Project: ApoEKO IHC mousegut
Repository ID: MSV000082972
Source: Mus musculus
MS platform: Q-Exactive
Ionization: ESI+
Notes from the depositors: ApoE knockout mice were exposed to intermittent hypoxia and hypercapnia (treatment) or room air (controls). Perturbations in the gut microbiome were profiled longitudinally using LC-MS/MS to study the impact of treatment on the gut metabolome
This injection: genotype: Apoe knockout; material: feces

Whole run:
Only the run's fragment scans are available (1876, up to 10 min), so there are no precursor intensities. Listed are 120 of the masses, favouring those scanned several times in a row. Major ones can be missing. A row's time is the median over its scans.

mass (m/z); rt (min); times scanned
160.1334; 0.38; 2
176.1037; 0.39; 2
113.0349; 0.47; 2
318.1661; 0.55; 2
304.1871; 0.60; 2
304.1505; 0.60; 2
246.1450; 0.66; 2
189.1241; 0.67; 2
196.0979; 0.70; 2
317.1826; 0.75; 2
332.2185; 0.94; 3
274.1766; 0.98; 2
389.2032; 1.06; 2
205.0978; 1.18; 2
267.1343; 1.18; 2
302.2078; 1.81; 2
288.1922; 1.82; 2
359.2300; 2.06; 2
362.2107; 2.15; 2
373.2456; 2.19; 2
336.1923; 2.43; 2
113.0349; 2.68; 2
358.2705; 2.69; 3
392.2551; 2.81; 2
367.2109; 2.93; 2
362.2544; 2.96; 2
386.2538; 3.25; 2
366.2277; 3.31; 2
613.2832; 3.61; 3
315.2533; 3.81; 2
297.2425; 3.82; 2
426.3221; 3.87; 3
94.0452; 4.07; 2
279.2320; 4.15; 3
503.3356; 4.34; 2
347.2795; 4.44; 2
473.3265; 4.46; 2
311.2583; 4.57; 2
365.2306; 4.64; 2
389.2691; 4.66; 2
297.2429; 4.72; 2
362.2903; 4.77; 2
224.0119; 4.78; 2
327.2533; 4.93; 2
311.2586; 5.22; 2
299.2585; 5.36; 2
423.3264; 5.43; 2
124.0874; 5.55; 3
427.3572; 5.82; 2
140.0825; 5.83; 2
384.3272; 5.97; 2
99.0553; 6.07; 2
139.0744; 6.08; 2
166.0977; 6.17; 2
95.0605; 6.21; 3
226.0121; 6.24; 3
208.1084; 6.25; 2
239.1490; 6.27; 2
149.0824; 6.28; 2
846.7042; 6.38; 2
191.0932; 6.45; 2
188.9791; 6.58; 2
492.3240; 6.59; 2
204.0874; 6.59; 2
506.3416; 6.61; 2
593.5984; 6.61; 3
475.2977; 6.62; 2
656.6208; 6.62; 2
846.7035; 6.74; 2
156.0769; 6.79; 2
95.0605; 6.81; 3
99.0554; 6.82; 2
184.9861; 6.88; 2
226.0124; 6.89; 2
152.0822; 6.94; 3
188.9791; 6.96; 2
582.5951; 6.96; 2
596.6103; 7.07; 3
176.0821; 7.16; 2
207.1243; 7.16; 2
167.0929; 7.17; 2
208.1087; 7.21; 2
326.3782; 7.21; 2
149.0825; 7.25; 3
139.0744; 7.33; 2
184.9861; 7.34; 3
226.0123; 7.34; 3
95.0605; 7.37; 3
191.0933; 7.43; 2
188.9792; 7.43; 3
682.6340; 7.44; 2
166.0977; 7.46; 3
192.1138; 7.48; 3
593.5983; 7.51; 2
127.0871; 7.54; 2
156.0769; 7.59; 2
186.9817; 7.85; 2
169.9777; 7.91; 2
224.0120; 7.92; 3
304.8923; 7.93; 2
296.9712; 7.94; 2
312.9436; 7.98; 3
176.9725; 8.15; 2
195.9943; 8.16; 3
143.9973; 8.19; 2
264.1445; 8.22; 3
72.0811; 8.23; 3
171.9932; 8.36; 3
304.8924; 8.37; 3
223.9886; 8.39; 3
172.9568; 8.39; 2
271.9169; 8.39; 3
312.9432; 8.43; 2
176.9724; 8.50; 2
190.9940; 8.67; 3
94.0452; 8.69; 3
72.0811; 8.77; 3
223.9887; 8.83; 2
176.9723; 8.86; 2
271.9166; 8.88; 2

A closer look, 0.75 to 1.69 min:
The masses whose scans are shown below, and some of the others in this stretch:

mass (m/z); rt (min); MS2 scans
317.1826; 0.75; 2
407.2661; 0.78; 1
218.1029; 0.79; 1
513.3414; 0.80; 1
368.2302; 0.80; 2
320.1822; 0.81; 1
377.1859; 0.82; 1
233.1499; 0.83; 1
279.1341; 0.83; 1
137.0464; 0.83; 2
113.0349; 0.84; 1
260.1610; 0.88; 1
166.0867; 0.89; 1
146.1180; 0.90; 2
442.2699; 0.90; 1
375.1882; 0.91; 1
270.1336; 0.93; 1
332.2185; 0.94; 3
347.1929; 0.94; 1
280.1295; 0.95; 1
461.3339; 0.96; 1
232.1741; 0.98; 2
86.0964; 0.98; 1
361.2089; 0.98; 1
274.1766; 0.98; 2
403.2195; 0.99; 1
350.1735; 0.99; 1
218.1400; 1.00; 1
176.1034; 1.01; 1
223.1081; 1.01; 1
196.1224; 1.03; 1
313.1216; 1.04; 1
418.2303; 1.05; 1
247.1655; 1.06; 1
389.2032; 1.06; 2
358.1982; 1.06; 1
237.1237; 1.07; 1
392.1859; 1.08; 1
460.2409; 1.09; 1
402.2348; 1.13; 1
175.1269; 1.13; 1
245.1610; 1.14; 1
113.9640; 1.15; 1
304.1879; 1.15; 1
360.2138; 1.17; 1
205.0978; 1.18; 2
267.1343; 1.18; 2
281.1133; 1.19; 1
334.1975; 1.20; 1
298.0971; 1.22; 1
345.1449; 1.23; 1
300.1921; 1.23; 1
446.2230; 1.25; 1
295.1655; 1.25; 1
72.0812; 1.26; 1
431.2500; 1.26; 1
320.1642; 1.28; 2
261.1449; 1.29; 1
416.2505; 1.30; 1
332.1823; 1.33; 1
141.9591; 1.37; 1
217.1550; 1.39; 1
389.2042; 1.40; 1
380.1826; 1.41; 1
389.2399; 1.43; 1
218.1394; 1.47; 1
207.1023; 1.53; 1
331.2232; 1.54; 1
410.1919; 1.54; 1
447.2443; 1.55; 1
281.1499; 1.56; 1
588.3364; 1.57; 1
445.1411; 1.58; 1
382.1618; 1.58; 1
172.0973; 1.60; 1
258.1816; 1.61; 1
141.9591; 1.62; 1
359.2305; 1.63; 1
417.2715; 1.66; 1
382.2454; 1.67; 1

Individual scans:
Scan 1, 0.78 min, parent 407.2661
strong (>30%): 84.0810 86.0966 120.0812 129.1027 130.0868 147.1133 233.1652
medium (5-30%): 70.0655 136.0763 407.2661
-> Ion C21H35N4O4+, likely [M+H]+ of C21H34N4O4; structure open. Confidence 0.98. Likely class: Polypeptides.
Fragment ions:
- m/z 70.0655 C4H8N+
- m/z 84.0810 C5H10N+
- m/z 86.0966 C5H12N+
- m/z 120.0812 C8H10N+
- m/z 129.1027 C6H13N2O+
- m/z 130.0868 C6H12NO2+
- m/z 136.0763 C8H10NO+
- m/z 147.1133 C6H15N2O2+
- m/z 233.1652 C14H21N2O+
- m/z 407.2661 C21H35N4O4+ (precursor)
Structure candidates for C21H34N4O4 [M+H]+, most likely first:
- 19% phenylalanylleucyllysine, CC(C)CC(NC(=O)C(N)Cc1ccccc1)C(=O)NC(CCCCN)C(=O)O
- 13% FIK, CCC(C)C(NC(=O)C(N)Cc1ccccc1)C(=O)NC(CCCCN)C(=O)O
- 3% leucylphenylalanyllysine, CC(C)CC(N)C(=O)NC(Cc1ccccc1)C(=O)NC(CCCCN)C(=O)O
- 65% something else

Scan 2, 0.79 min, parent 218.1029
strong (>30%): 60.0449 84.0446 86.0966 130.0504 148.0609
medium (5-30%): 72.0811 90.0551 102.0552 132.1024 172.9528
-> [M+H]+ of C9H15NO5; best candidate, uncertain: 2-(butanoylamino)pentanedioic acid, CCCC(=O)NC(CCC(=O)O)C(=O)O. Confidence 0.64. Likely class: Carboxylic acids and derivatives.
Fragment ions:
- m/z 60.0449 C2H6NO+
- m/z 72.0811 C4H10N+
- m/z 84.0446 C4H6NO+
- m/z 86.0966 C5H12N+
- m/z 90.0551 C3H8NO2+
- m/z 102.0552 C4H8NO2+
- m/z 130.0504 C5H8NO3+ (loss of C4H8O2)
- m/z 132.1024 C6H14NO2+ (loss of C3H2O3)
- m/z 148.0609 C5H10NO4+ (loss of C4H6O)
Structure candidates for C9H15NO5 [M+H]+, most likely first:
- 64% 2-(butanoylamino)pentanedioic acid, CCCC(=O)NC(CCC(=O)O)C(=O)O
- 36% something else

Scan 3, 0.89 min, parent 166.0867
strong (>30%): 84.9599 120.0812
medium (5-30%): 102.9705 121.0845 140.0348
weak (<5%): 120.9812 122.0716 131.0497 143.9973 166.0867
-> [M+H]+ of C9H11NO2; best candidate, uncertain: Phenylalanine, NC(Cc1ccccc1)C(=O)O. Confidence 0.59. Likely class: Carboxylic acids and derivatives.
Fragment ions:
- m/z 120.0812 C8H10N+ (loss of CH2O2)
- m/z 166.0867 C9H12NO2+ (precursor)
Structure candidates for C9H11NO2 [M+H]+, most likely first:
- 59% Phenylalanine, NC(Cc1ccccc1)C(=O)O
- 41% something else

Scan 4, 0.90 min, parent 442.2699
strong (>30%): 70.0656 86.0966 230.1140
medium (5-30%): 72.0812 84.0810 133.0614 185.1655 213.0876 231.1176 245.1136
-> Candidate ion formulas, none certain: C25H36N3O4+, score 0.13. Fragments with one fitting formula: 86.0966 C5H12N+, 84.0810 C5H10N+, 72.0812 C4H10N+, 70.0656 C4H8N+. Commonly read as 86.0966 (leucine or isoleucine immonium), 70.0656 (proline immonium), though other structures fit.

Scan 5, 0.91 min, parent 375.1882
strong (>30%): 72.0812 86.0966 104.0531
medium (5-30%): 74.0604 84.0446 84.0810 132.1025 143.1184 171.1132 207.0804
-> [M+H]+ of C15H26N4O7; a weak lead is Asn-Glu-Ile, CCC(C)C(NC(=O)C(CCC(=O)O)NC(=O)C(N)CC(N)=O)C(=O)O or something close to it. This scan alone may not settle the call. Confidence 0.51.
Fragment ions:
- m/z 72.0812 C4H10N+
- m/z 74.0604 C3H8NO+
- m/z 84.0446 C4H6NO+
- m/z 84.0810 C5H10N+
- m/z 86.0966 C5H12N+
- m/z 132.1025 C6H14NO2+
- m/z 143.1184 C7H15N2O+
- m/z 171.1132 C8H15N2O2+

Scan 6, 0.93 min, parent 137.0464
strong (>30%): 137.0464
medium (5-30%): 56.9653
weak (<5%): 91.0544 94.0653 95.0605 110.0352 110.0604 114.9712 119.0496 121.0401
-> Best ion formula, uncertain: C5H5N4O+.

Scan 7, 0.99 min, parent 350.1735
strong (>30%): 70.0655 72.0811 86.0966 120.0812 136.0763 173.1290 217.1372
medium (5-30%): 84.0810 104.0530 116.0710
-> Fragments with one fitting formula: 173.1290 C8H17N2O2+, 136.0763 C8H10NO+, 120.0812 C8H10N+, 116.0710 C5H10NO2+, 86.0966 C5H12N+, 84.0810 C5H10N+, 72.0811 C4H10N+, 70.0655 C4H8N+. Commonly read as 136.0763 (tyrosine immonium), 120.0812 (phenylalanine immonium), 86.0966 (leucine or isoleucine immonium), though other structures fit.

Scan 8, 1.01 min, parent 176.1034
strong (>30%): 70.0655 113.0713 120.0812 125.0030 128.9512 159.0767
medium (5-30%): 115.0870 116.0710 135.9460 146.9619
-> [M+H]+ of C6H13N3O3; best candidate, uncertain: Citrulline, NC(=O)NCCCC(N)C(=O)O. Some main peaks are unassigned, so the spectrum may be mixed.

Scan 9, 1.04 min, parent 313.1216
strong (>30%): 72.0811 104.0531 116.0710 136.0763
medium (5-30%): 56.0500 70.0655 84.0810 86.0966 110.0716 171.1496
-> Likely Methionyl-tyrosine, CSCCC(N)C(=O)NC(Cc1ccc(O)cc1)C(=O)O or a close isomer (C14H20N2O4S, [M+H]+). Confidence 0.75. Likely class: Carboxylic acids and derivatives.
Fragment ions:
- m/z 56.0500 C3H6N+
- m/z 70.0655 C4H8N+
- m/z 72.0811 C4H10N+
- m/z 84.0810 C5H10N+
- m/z 86.0966 C5H12N+
- m/z 104.0531 C4H10NS+
- m/z 116.0710 C5H10NO2+
- m/z 136.0763 C8H10NO+

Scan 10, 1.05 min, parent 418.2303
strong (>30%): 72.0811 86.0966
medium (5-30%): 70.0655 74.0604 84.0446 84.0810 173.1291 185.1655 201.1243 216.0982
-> Candidate ion formulas, none certain: C17H32N5O7+, score 0.42. Fragments with one fitting formula: 173.1291 C8H17N2O2+, 86.0966 C5H12N+, 84.0810 C5H10N+, 84.0446 C4H6NO+, 74.0604 C3H8NO+, 72.0811 C4H10N+, 70.0655 C4H8N+. Commonly read as 86.0966 (leucine or isoleucine immonium), 84.0810 (lysine or pipecolate immonium), 70.0655 (proline immonium), though other structures fit.

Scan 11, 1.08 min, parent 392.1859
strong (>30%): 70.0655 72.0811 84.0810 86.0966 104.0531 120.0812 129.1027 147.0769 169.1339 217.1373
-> [M+H]+ of C16H29N3O6S; a weak lead is Leu-Met-Glu, CSCCC(NC(=O)C(N)CC(C)C)C(=O)NC(CCC(=O)O)C(=O)O or something close to it. Confidence 0.52.
Fragment ions:
- m/z 70.0655 C4H8N+
- m/z 72.0811 C4H10N+
- m/z 84.0810 C5H10N+
- m/z 86.0966 C5H12N+
- m/z 104.0531 C4H10NS+
- m/z 120.0812 C8H10N+
- m/z 129.1027 C6H13N2O+
- m/z 147.0769 C5H11N2O3+
- m/z 169.1339 C9H17N2O+
- m/z 217.1373 C10H21N2OS+
Structure candidates for C16H29N3O6S [M+H]+, most likely first:
- 14% Leu-Met-Glu, CSCCC(NC(=O)C(N)CC(C)C)C(=O)NC(CCC(=O)O)C(=O)O
- 86% something else

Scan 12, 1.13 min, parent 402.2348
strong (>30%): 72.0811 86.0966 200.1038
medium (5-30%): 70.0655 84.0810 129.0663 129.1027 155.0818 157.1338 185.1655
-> Best ion formula, uncertain: C17H32N5O6+. Another ion of the same compound would help confirm this. Confidence 0.71.
Fragment ions:
- m/z 70.0655 C4H8N+
- m/z 72.0811 C4H10N+
- m/z 84.0810 C5H10N+
- m/z 86.0966 C5H12N+
- m/z 129.0663 C5H9N2O2+
- m/z 129.1027 C6H13N2O+
- m/z 155.0818 C7H11N2O2+
- m/z 157.1338 C8H17N2O+
- m/z 185.1655 C10H21N2O+
- m/z 200.1038 C8H14N3O3+

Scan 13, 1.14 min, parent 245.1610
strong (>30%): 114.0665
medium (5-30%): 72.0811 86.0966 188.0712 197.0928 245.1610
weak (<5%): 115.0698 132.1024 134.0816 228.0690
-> Ion C10H21N4O3+, likely [M+H]+ of C10H20N4O3; structure open. Confidence 0.98. Likely class: Carboxylic acids and derivatives.
Fragment ions:
- m/z 72.0811 C4H10N+
- m/z 86.0966 C5H12N+
- m/z 114.0665 C4H8N3O+
- m/z 132.1024 C6H14NO2+
- m/z 245.1610 C10H21N4O3+ (precursor)
Structure candidates for C10H20N4O3 [M+H]+, most likely first:
- 6% CCC(C)C(NC(=O)CN(C)C(=N)N)C(=O)O
- 6% CC(C)CC(NC(=O)CN(C)C(=N)N)C(=O)O
- 88% something else

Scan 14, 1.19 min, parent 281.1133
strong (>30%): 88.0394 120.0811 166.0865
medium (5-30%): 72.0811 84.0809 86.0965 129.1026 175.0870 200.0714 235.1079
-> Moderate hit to Asp-Phe, NC(CC(=O)O)C(O)=NC(Cc1ccccc1)C(=O)O; C13H16N2O5 as [M+H]+. The formula is firmer than the structure. Belongs to Carboxylic acids and derivatives.
Fragment ions:
- m/z 88.0394 C3H6NO2+
- m/z 120.0811 C8H10N+
- m/z 166.0865 C9H12NO2+
- m/z 175.0870 C10H11N2O+
- m/z 200.0714 C12H10NO2+
- m/z 235.1079 C12H15N2O3+ (loss of CH2O2)

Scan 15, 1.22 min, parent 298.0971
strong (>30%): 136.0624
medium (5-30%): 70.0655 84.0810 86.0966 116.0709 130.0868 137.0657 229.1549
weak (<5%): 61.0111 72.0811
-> Tentative: 5'-methylthioadenosine (C11H15N5O3S, [M+H]+), CSCC1OC(n2cnc3c(N)ncnc32)C(O)C1O, or a close isomer. Compound class: 5-deoxyribonucleosides.
Fragment ions:
- m/z 61.0111 C2H5S+
- m/z 136.0624 C5H6N5+

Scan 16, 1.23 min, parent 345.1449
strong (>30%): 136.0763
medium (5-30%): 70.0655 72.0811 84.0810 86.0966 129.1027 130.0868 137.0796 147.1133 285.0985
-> Likely Tyr-Tyr, NC(Cc1ccc(O)cc1)C(=O)NC(Cc1ccc(O)cc1)C(=O)O or a close isomer (C18H20N2O5, [M+H]+). Confidence 0.89. Likely class: Carboxylic acids and derivatives.
Fragment ions:
- m/z 70.0655 C4H8N+
- m/z 72.0811 C4H10N+
- m/z 84.0810 C5H10N+
- m/z 86.0966 C5H12N+
- m/z 129.1027 C6H13N2O+
- m/z 130.0868 C6H12NO2+
- m/z 136.0763 C8H10NO+
- m/z 147.1133 C6H15N2O2+

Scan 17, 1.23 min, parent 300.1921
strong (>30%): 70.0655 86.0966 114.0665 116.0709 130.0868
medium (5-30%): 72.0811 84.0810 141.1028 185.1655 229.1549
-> Ion C14H26N3O4+, likely [M+H]+ of C14H25N3O4; structure open. Confidence 0.99.
Fragment ions:
- m/z 70.0655 C4H8N+
- m/z 72.0811 C4H10N+
- m/z 84.0810 C5H10N+
- m/z 86.0966 C5H12N+
- m/z 114.0665 C4H8N3O+
- m/z 116.0709 C5H10NO2+
- m/z 130.0868 C6H12NO2+
- m/z 141.1028 C7H13N2O+
- m/z 185.1655 C10H21N2O+
- m/z 229.1549 C11H21N2O3+ (loss of C3H5NO)
Structure candidates for C14H25N3O4 [M+H]+, most likely first:
- 14% Ala-Ile-Pro, CCC(C)C(NC(=O)C(C)N)C(=O)N1CCCC1C(=O)O
- 86% something else

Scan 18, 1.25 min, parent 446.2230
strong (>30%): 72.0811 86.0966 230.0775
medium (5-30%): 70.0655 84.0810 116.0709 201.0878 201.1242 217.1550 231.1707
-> Ion C18H32N5O8+, likely [M+H]+ of C18H31N5O8; structure open. Confidence 0.97. Likely class: Polypeptides.
Fragment ions:
- m/z 70.0655 C4H8N+
- m/z 72.0811 C4H10N+
- m/z 84.0810 C5H10N+
- m/z 86.0966 C5H12N+
- m/z 116.0709 C5H10NO2+
- m/z 201.0878 C8H13N2O4+
- m/z 201.1242 C9H17N2O3+
- m/z 217.1550 C10H21N2O3+
- m/z 230.0775 C8H12N3O5+
- m/z 231.1707 C11H23N2O3+

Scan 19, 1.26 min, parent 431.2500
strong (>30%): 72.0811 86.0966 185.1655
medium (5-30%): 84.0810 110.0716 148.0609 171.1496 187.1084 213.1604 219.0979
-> Ion C19H35N4O7+, likely [M+H]+ of C19H34N4O7; structure open. Confidence 0.96. Likely class: Polypeptides.
Fragment ions:
- m/z 72.0811 C4H10N+
- m/z 84.0810 C5H10N+
- m/z 86.0966 C5H12N+
- m/z 110.0716 C5H8N3+
- m/z 148.0609 C5H10NO4+
- m/z 171.1496 C9H19N2O+
- m/z 185.1655 C10H21N2O+
- m/z 187.1084 C8H15N2O3+
- m/z 213.1604 C11H21N2O2+
- m/z 219.0979 C8H15N2O5+

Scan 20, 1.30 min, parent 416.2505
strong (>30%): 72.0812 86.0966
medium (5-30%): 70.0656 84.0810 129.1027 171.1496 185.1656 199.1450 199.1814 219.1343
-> Ion C18H34N5O6+, likely [M+H]+ of C18H33N5O6; structure open. Confidence 0.87.
Fragment ions:
- m/z 70.0656 C4H8N+
- m/z 72.0812 C4H10N+
- m/z 84.0810 C5H10N+
- m/z 86.0966 C5H12N+
- m/z 129.1027 C6H13N2O+
- m/z 171.1496 C9H19N2O+
- m/z 185.1656 C10H21N2O+
- m/z 199.1450 C10H19N2O2+
- m/z 199.1814 C11H23N2O+
- m/z 219.1343 C9H19N2O4+

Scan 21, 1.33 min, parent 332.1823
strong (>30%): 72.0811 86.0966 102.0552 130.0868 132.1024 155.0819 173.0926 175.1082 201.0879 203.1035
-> Ion C14H26N3O6+, likely [M+H]+ of C14H25N3O6; structure open. Confidence 0.97.
Fragment ions:
- m/z 72.0811 C4H10N+
- m/z 86.0966 C5H12N+
- m/z 102.0552 C4H8NO2+
- m/z 130.0868 C6H12NO2+
- m/z 132.1024 C6H14NO2+
- m/z 155.0819 C7H11N2O2+
- m/z 173.0926 C7H13N2O3+
- m/z 175.1082 C7H15N2O3+
- m/z 201.0879 C8H13N2O4+
- m/z 203.1035 C8H15N2O4+

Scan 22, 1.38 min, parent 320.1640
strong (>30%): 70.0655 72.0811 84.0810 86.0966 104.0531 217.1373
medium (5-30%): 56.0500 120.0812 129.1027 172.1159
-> Ion C13H26N3O4S+, likely [M+H]+ of C13H25N3O4S; structure open. Confidence 0.97. Likely class: Carboxylic acids and derivatives.
Fragment ions:
- m/z 56.0500 C3H6N+
- m/z 70.0655 C4H8N+
- m/z 72.0811 C4H10N+
- m/z 84.0810 C5H10N+
- m/z 86.0966 C5H12N+
- m/z 104.0531 C4H10NS+
- m/z 120.0812 C8H10N+
- m/z 129.1027 C6H13N2O+
- m/z 172.1159 C9H18NS+
- m/z 217.1373 C10H21N2OS+
Structure candidates for C13H25N3O4S [M+H]+, most likely first:
- 14% Met-Ala-Val, CSCCC(N)C(=O)NC(C)C(=O)NC(C(=O)O)C(C)C
- 4% Ala-Met-Val, CSCCC(NC(=O)C(C)N)C(=O)NC(C(=O)O)C(C)C
- 82% something else

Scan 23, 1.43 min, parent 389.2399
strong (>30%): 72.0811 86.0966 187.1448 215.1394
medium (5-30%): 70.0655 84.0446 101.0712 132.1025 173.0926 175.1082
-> Ion C17H33N4O6+, likely [M+H]+ of C17H32N4O6; structure open. Confidence 0.94.
Fragment ions:
- m/z 70.0655 C4H8N+
- m/z 72.0811 C4H10N+
- m/z 84.0446 C4H6NO+
- m/z 86.0966 C5H12N+
- m/z 101.0712 C4H9N2O+
- m/z 132.1025 C6H14NO2+
- m/z 173.0926 C7H13N2O3+
- m/z 175.1082 C7H15N2O3+
- m/z 187.1448 C9H19N2O2+
- m/z 215.1394 C10H19N2O3+

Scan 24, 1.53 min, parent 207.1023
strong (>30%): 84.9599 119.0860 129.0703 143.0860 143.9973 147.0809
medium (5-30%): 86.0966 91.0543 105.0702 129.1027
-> Losses from the precursor: C2H4O2 to 147.0809, CH2O2 + H2O to 143.0860. Fragments with one fitting formula: 143.0860 C11H11+, 129.1027 C6H13N2O+, 129.0703 C10H9+, 119.0860 C9H11+, 105.0702 C8H9+, 91.0543 C7H7+, 86.0966 C5H12N+. Commonly read as 91.0543 (benzyl or tropylium), 86.0966 (leucine or isoleucine immonium), though other structures fit.

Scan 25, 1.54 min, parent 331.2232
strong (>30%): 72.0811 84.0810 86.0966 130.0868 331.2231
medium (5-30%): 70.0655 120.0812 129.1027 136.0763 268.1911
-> Ion C16H31N2O5+, likely [M+H]+ of C16H30N2O5; structure open. Confidence 0.96. Likely class: Carboxylic acids and derivatives.
Fragment ions:
- m/z 70.0655 C4H8N+
- m/z 72.0811 C4H10N+
- m/z 84.0810 C5H10N+
- m/z 86.0966 C5H12N+
- m/z 120.0812 C8H10N+
- m/z 129.1027 C6H13N2O+
- m/z 130.0868 C6H12NO2+
- m/z 136.0763 C8H10NO+
- m/z 268.1911 C15H26NO3+ (loss of CH5NO2)
- m/z 331.2231 C16H31N2O5+ (precursor)

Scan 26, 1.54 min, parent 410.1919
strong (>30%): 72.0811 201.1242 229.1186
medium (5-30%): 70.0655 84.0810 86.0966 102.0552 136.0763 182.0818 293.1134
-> Level 3: related to the [M+H]+ ion of Glu-Val-Phe, CC(C)C(NC(=O)C(N)CCC(=O)O)C(=O)NC(Cc1ccccc1)C(=O)O, with +O (+15.9949 Da). Formula C19H27N3O7, [M+H]+. The scaffold is a hypothesis.
Fragment ions:
- m/z 70.0655 C4H8N+
- m/z 72.0811 C4H10N+
- m/z 84.0810 C5H10N+
- m/z 86.0966 C5H12N+
- m/z 102.0552 C4H8NO2+
- m/z 136.0763 C8H10NO+
- m/z 182.0818 C9H12NO3+
- m/z 201.1242 C9H17N2O3+
- m/z 229.1186 C10H17N2O4+

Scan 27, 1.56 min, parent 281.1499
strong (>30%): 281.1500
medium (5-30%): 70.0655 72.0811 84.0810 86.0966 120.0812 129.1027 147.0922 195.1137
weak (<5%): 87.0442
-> Best ion formula, uncertain: C14H21N2O4+. Confidence 0.82.
Fragment ions:
- m/z 70.0655 C4H8N+
- m/z 72.0811 C4H10N+
- m/z 84.0810 C5H10N+
- m/z 86.0966 C5H12N+
- m/z 87.0442 C4H7O2+
- m/z 120.0812 C8H10N+
- m/z 129.1027 C6H13N2O+
- m/z 147.0922 C9H11N2+
- m/z 195.1137 C10H15N2O2+ (loss of C4H6O2)
- m/z 281.1500 C14H21N2O4+ (precursor)

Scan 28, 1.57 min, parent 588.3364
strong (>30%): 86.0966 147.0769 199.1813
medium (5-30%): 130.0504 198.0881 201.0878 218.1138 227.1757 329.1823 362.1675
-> Ion C25H46N7O9+, likely [M+H]+ of C25H45N7O9; structure open. Confidence 0.92. Likely class: Polypeptides.
Fragment ions:
- m/z 86.0966 C5H12N+
- m/z 130.0504 C5H8NO3+
- m/z 147.0769 C5H11N2O3+
- m/z 198.0881 C8H12N3O3+
- m/z 199.1813 C11H23N2O+
- m/z 201.0878 C8H13N2O4+
- m/z 218.1138 C8H16N3O4+
- m/z 227.1757 C12H23N2O2+
- m/z 362.1675 C13H24N5O7+

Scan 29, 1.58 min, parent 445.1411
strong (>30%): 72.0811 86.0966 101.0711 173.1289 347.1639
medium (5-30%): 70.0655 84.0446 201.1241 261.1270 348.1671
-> Ion C15H30N2O9PS+, likely [M+H]+ of C15H29N2O9PS; structure open. Confidence 0.70.
Fragment ions:
- m/z 70.0655 C4H8N+
- m/z 72.0811 C4H10N+
- m/z 84.0446 C4H6NO+
- m/z 86.0966 C5H12N+
- m/z 101.0711 C4H9N2O+
- m/z 173.1289 C8H17N2O2+
- m/z 201.1241 C9H17N2O3+
- m/z 261.1270 C11H21N2O3S+
- m/z 347.1639 C15H27N2O5S+ (loss of H3PO4)

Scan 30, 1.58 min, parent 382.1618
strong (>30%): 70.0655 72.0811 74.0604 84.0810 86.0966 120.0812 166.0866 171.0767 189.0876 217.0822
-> Ion C17H24N3O7+, likely [M+H]+ of C17H23N3O7; structure open. Confidence 0.96.
Fragment ions:
- m/z 70.0655 C4H8N+
- m/z 72.0811 C4H10N+
- m/z 74.0604 C3H8NO+
- m/z 84.0810 C5H10N+
- m/z 86.0966 C5H12N+
- m/z 120.0812 C8H10N+
- m/z 166.0866 C9H12NO2+
- m/z 171.0767 C7H11N2O3+
- m/z 189.0876 C7H13N2O4+
- m/z 217.0822 C8H13N2O5+
Structure candidates for C17H23N3O7 [M+H]+, most likely first:
- 9% Asp-Thr-Phe, CC(O)C(NC(=O)C(N)CC(=O)O)C(=O)NC(Cc1ccccc1)C(=O)O
- 7% Ser-Glu-Phe, NC(CO)C(=O)NC(CCC(=O)O)C(=O)NC(Cc1ccccc1)C(=O)O
- 4% Glu-Ser-Phe, NC(CCC(=O)O)C(=O)NC(CO)C(=O)NC(Cc1ccccc1)C(=O)O
- 80% something else

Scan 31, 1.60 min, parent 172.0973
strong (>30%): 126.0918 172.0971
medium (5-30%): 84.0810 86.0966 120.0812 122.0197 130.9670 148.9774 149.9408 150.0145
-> Ion formula C8H14NO3+; adduct and structure open. Confidence 0.95.
Fragment ions:
- m/z 84.0810 C5H10N+ (loss of C3H4O3)
- m/z 86.0966 C5H12N+ (loss of C3H2O3)
- m/z 126.0918 C7H12NO+ (loss of CH2O2)
- m/z 172.0971 C8H14NO3+ (precursor)

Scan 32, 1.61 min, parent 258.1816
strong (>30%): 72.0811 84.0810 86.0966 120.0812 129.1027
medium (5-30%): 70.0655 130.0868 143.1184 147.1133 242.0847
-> Best ion formula, uncertain: C12H24N3O3+. Another ion of the same compound would help confirm this. Confidence 0.84.
Fragment ions:
- m/z 70.0655 C4H8N+
- m/z 72.0811 C4H10N+
- m/z 84.0810 C5H10N+
- m/z 86.0966 C5H12N+
- m/z 120.0812 C8H10N+
- m/z 129.1027 C6H13N2O+
- m/z 130.0868 C6H12NO2+
- m/z 143.1184 C7H15N2O+
- m/z 147.1133 C6H15N2O2+

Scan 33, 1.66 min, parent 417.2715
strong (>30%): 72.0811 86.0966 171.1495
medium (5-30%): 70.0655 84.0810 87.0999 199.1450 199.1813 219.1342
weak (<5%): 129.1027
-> Ion C19H37N4O6+, likely [M+H]+ of C19H36N4O6; structure open. Confidence 0.98. Likely class: Polypeptides.
Fragment ions:
- m/z 70.0655 C4H8N+
- m/z 72.0811 C4H10N+
- m/z 84.0810 C5H10N+
- m/z 86.0966 C5H12N+
- m/z 129.1027 C6H13N2O+
- m/z 171.1495 C9H19N2O+
- m/z 199.1450 C10H19N2O2+
- m/z 199.1813 C11H23N2O+
- m/z 219.1342 C9H19N2O4+
Structure candidates for C19H36N4O6 [M+H]+, most likely first:
- 8% CCC(C)C(NC(=O)C(NC(=O)C(N)C(C)C)C(C)C)C(=O)NC(CO)C(=O)O (in silico)
- 3% CC(C)CC(NC(=O)C(NC(=O)C(N)C(C)C)C(C)C)C(=O)NC(CO)C(=O)O (in silico)
- 89% something else

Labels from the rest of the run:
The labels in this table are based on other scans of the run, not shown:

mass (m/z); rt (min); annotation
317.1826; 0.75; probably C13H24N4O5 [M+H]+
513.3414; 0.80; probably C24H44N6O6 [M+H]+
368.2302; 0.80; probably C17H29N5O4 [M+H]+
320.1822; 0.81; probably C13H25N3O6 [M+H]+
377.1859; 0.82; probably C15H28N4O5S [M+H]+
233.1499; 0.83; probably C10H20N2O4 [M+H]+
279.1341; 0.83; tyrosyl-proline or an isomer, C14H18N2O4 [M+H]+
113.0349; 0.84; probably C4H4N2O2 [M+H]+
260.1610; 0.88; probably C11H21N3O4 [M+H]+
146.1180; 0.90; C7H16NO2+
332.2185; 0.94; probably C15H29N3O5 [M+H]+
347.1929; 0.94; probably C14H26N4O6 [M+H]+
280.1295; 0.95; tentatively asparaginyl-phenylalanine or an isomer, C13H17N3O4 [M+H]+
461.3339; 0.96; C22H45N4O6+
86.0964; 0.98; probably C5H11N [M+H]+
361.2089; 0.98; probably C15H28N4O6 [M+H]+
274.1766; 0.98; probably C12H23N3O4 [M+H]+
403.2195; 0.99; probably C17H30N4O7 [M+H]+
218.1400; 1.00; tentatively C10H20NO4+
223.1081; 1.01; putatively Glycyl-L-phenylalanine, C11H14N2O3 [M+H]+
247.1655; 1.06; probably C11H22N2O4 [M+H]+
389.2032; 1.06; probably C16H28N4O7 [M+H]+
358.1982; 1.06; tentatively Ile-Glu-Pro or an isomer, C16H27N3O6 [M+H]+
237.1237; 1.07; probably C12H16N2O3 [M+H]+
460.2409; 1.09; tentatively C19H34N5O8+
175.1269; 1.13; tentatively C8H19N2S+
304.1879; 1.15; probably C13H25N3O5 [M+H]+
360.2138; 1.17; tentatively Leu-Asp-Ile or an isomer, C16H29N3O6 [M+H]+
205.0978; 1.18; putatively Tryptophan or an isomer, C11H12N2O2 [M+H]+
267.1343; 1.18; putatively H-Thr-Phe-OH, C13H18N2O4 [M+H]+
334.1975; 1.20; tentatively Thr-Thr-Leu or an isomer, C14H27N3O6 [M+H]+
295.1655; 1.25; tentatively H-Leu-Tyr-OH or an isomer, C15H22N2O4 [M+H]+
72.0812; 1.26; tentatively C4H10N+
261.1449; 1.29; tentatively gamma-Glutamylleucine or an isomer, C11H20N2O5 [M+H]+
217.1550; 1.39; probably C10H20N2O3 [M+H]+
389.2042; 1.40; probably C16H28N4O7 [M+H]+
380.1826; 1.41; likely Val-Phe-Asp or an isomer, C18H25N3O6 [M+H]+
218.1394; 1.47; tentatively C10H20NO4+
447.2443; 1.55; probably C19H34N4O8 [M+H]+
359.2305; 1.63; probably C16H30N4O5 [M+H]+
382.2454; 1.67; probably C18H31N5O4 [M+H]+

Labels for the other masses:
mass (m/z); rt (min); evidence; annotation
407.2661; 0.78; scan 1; probably C21H34N4O4 [M+H]+
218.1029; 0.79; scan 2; tentatively 2-(butanoylamino)pentanedioic acid, C9H15NO5 [M+H]+
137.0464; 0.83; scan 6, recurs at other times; tentatively C5H5N4O+ (perhaps background, or a peak's tail)
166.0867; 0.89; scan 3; tentatively Phenylalanine, C9H11NO2 [M+H]+
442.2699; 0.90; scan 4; unassigned
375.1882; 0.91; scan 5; tentatively Asn-Glu-Ile or an isomer, C15H26N4O7 [M+H]+
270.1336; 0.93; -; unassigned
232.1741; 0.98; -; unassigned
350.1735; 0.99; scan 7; unassigned
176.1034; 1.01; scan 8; tentatively Citrulline, C6H13N3O3 [M+H]+ (the spectrum may be mixed)
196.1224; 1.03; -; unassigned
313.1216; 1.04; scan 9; likely Methionyl-tyrosine or an isomer, C14H20N2O4S [M+H]+
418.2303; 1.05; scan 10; unassigned
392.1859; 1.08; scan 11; tentatively Leu-Met-Glu or an isomer, C16H29N3O6S [M+H]+
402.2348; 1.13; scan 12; tentatively C17H32N5O6+
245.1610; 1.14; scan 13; probably C10H20N4O3 [M+H]+
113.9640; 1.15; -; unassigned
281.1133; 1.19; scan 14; tentatively Asp-Phe or an isomer, C13H16N2O5 [M+H]+
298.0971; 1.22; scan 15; tentatively 5'-methylthioadenosine or an isomer, C11H15N5O3S [M+H]+
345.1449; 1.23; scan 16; likely Tyr-Tyr or an isomer, C18H20N2O5 [M+H]+
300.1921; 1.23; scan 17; probably C14H25N3O4 [M+H]+
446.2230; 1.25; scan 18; probably C18H31N5O8 [M+H]+
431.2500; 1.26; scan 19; probably C19H34N4O7 [M+H]+
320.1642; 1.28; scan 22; probably C13H25N3O4S [M+H]+
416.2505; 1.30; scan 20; probably C18H33N5O6 [M+H]+
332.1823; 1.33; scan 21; probably C14H25N3O6 [M+H]+
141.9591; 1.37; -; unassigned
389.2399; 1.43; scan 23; probably C17H32N4O6 [M+H]+
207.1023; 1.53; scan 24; unassigned
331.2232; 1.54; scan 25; probably C16H30N2O5 [M+H]+
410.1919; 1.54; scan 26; probably C19H27N3O7 [M+H]+
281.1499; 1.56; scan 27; tentatively C14H21N2O4+
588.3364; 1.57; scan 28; probably C25H45N7O9 [M+H]+
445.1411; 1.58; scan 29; probably C15H29N2O9PS [M+H]+
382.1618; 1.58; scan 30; probably C17H23N3O7 [M+H]+
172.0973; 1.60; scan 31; C8H14NO3+
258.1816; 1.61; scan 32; tentatively C12H24N3O3+
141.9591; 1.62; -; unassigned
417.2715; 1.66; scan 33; probably C19H36N4O6 [M+H]+